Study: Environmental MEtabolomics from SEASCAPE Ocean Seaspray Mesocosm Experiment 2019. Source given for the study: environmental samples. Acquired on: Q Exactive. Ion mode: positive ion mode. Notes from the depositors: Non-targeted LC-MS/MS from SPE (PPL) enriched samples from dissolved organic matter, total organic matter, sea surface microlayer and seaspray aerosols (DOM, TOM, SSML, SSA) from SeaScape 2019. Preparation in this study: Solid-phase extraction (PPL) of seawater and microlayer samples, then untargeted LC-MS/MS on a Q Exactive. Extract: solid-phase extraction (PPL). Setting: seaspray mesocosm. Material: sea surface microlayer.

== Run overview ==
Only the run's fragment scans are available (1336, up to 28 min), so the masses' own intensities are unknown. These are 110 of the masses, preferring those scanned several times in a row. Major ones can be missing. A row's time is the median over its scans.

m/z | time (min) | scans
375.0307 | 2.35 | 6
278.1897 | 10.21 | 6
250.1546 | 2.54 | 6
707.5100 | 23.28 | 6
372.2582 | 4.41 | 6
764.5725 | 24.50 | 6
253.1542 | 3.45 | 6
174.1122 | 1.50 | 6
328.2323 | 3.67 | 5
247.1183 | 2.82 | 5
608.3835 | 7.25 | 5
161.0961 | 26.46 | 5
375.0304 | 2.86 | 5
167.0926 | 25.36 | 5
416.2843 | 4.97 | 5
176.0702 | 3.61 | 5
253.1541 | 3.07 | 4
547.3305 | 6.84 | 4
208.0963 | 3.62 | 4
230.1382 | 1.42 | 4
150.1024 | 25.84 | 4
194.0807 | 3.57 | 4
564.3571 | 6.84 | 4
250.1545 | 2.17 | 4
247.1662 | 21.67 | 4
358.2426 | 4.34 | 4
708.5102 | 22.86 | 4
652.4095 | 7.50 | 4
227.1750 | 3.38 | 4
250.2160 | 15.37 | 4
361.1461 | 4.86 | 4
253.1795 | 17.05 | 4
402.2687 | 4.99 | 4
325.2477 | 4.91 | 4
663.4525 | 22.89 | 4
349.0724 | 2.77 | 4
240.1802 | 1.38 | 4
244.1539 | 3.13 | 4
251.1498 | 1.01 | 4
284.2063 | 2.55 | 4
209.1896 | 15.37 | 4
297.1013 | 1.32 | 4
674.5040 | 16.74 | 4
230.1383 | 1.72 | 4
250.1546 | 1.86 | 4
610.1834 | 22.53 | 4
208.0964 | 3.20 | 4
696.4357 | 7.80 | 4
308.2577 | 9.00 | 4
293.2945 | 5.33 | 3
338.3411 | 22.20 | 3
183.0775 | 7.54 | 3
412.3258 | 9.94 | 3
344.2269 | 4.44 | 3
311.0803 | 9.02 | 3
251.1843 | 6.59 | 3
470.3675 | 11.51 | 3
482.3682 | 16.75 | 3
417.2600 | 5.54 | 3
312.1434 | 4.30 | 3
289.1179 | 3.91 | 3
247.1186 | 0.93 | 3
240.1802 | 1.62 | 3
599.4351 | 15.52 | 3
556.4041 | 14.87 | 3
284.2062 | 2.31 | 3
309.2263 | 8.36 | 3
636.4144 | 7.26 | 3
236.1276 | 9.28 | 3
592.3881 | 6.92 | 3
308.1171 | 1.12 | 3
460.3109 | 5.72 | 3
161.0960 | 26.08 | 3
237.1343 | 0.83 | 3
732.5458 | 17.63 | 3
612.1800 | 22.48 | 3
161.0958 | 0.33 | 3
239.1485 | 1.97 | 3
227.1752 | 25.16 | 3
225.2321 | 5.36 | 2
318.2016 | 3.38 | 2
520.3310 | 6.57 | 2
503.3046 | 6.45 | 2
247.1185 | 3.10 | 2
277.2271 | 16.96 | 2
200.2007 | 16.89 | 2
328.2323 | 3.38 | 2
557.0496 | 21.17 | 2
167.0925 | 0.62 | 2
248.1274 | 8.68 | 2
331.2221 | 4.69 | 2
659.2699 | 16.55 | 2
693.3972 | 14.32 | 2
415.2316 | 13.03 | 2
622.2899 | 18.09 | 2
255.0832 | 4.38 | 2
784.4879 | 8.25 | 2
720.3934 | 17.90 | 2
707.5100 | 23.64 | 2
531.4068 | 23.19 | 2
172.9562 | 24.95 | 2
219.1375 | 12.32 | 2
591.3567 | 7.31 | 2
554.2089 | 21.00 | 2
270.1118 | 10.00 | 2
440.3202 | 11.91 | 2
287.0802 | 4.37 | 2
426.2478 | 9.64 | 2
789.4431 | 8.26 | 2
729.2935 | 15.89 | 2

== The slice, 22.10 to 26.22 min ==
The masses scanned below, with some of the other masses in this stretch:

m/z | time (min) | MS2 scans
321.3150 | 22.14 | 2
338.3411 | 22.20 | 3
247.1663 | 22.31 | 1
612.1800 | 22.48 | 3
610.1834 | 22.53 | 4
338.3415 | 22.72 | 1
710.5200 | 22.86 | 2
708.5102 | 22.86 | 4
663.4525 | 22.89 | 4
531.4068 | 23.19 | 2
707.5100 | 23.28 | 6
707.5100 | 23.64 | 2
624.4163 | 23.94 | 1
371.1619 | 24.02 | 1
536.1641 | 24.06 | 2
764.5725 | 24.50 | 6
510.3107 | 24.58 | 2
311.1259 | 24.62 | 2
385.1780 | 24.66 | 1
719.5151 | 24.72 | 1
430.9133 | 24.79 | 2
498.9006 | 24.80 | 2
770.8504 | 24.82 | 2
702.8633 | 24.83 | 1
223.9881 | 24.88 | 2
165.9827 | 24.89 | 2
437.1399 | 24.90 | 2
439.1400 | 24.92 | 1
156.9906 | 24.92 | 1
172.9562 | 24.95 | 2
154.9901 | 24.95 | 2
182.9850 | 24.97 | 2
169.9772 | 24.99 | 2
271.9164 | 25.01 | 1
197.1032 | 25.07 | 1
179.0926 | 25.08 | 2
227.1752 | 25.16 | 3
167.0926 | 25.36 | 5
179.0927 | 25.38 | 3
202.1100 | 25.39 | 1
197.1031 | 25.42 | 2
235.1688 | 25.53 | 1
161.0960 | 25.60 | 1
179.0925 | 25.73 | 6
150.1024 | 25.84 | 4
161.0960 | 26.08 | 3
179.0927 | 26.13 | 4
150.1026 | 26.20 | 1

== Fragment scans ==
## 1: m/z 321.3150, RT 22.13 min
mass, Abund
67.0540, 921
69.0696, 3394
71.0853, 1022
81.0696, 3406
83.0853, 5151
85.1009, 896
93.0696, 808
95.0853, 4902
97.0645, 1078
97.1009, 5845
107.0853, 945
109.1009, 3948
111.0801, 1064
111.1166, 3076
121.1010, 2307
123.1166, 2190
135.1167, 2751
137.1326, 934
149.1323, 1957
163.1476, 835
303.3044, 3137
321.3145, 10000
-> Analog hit: FA 18:1 | [M+H-H2O]+ | delta +56.0626 | +C4H8. That gives C22H41O+. Probably C4H8 more (longer chain); the site is not known.

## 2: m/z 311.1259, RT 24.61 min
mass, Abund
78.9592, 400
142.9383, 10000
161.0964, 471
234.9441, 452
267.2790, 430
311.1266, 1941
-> The ion is C14H28ClOS2+.

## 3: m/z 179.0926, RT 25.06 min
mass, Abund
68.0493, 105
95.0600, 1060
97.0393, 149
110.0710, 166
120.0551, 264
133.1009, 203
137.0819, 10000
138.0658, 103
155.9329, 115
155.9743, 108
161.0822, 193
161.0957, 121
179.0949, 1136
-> The ion is C8H11N4O+.

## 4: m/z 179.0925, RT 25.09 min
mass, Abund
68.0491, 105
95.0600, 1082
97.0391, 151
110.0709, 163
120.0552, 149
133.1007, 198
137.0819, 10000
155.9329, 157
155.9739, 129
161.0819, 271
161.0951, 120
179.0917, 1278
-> The ion is C8H11N4O+.

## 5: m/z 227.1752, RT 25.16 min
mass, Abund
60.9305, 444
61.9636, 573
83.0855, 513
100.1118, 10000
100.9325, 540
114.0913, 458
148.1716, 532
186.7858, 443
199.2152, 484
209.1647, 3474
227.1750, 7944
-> The ion is C12H23N2O2+.

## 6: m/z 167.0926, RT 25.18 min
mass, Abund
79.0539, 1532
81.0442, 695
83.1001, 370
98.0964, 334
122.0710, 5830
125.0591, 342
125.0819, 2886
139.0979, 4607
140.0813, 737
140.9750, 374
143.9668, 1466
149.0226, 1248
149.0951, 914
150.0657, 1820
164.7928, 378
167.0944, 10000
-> The ion is C7H11N4O+.

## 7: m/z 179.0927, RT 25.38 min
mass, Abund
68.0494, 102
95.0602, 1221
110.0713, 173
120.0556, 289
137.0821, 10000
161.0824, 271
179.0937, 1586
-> The ion is C8H11N4O+.

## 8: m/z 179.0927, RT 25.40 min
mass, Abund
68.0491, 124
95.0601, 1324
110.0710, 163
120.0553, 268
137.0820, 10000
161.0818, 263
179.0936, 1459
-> The ion is C8H11N4O+.

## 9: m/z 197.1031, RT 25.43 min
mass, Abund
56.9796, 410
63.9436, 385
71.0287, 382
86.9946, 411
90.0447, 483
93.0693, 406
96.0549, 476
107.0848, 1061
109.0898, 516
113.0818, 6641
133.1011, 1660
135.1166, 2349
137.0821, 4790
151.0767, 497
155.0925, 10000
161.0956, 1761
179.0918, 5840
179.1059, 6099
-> Ion C8H13N4O2+, likely [M+H]+ of C8H12N4O2; structure open.

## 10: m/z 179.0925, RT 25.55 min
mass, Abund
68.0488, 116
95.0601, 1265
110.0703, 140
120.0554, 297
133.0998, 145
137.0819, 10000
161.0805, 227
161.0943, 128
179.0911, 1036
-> The ion is C8H11N4O+.

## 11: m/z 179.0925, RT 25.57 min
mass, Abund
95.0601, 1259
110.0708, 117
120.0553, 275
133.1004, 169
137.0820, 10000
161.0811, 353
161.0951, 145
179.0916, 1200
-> The ion is C8H11N4O+.

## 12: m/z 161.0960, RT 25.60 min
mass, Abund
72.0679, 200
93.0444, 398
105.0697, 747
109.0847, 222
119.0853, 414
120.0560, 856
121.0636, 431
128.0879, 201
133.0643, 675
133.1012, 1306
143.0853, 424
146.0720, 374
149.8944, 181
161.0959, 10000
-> The ion is C11H13O+.

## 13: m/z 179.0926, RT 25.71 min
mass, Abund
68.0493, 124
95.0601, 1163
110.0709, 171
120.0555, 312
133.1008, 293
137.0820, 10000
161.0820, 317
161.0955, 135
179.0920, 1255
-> The ion is C8H11N4O+.

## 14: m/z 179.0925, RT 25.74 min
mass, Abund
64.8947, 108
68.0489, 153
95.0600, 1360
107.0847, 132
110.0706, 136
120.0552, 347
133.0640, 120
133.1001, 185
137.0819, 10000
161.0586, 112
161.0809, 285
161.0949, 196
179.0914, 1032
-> The ion is C8H11N4O+.

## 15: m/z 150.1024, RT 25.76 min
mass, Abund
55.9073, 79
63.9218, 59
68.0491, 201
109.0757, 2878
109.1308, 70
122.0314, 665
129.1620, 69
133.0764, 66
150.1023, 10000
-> The ion is C8H12N3+.

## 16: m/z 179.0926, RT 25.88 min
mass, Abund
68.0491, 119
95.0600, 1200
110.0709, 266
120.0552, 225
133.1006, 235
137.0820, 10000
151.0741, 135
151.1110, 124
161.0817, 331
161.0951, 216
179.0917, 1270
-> The ion is C8H11N4O+.

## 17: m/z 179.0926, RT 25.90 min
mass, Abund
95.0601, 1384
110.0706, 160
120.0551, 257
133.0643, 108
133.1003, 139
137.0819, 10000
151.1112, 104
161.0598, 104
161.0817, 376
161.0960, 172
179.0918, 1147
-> The ion is C8H11N4O+.

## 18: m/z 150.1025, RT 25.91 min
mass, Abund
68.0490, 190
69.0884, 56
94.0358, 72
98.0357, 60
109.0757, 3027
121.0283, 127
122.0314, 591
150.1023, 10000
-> The ion is C8H12N3+.

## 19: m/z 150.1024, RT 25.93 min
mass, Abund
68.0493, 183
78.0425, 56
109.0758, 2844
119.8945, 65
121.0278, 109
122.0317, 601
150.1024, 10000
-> The ion is C8H12N3+.

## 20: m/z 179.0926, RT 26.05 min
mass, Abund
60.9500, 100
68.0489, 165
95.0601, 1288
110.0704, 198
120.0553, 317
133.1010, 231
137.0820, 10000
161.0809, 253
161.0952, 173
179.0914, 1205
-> The ion is C8H11N4O+.

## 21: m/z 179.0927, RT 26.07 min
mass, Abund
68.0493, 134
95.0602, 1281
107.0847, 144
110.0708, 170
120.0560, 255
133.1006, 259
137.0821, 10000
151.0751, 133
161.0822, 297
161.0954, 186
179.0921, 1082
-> Ion C8H11N4O+, likely [M+H]+ of C8H10N4O; structure open.

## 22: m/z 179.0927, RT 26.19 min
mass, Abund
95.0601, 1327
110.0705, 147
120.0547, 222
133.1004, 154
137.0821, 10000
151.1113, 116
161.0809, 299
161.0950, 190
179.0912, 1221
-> Ion C8H11N4O+, likely [M+H]+ of C8H10N4O; structure open.

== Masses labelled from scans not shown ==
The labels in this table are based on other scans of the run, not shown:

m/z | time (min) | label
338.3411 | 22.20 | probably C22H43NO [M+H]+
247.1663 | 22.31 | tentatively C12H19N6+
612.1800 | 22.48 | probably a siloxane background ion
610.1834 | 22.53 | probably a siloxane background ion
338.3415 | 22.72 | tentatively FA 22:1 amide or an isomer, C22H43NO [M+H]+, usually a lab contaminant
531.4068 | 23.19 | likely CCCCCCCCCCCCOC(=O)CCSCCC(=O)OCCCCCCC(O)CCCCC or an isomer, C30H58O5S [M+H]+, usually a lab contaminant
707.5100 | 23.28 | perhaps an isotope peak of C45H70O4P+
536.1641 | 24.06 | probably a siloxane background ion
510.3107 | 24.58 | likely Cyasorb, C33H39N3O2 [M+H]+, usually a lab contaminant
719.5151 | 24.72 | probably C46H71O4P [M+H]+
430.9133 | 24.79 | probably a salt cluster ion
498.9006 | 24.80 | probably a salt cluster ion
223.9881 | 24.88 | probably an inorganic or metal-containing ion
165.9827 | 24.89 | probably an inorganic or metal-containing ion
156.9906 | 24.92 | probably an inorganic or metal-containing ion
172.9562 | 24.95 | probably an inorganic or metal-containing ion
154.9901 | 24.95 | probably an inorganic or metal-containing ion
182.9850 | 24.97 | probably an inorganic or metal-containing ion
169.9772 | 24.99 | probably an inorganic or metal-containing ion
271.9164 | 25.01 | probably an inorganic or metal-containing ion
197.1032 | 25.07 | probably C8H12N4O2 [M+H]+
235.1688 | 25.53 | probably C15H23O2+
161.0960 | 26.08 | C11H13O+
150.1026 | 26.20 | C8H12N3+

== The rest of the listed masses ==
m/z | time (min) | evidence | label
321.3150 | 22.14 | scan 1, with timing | probably [M+H-NH3]+ of the molecule that gives 338.3411 (C22H43NO)
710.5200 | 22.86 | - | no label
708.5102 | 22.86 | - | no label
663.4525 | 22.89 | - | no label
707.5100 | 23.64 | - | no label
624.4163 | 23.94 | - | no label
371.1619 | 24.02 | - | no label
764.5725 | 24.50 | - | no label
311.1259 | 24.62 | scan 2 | C14H28ClOS2+
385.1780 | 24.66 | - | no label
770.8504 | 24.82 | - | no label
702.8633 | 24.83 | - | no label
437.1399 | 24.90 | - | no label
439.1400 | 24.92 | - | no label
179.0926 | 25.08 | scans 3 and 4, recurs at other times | C8H11N4O+ (perhaps background, or a peak's tail)
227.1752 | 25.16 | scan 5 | C12H23N2O2+
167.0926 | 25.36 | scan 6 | C7H11N4O+
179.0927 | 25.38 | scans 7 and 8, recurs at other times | C8H11N4O+ (perhaps background, or a peak's tail)
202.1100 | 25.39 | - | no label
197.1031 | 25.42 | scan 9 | probably C8H12N4O2 [M+H]+
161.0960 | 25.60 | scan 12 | C11H13O+
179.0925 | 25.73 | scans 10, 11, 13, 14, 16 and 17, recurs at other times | C8H11N4O+ (perhaps background, or a peak's tail)
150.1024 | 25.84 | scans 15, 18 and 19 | C8H12N3+
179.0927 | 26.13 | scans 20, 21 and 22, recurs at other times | probably C8H10N4O [M+H]+ (perhaps background, or a peak's tail)

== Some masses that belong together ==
- At 22.20 min, 2 masses probably come from one molecule, C22H43NO: 338.3411 [M+H]+ and 321.3150 [M+H-NH3]+.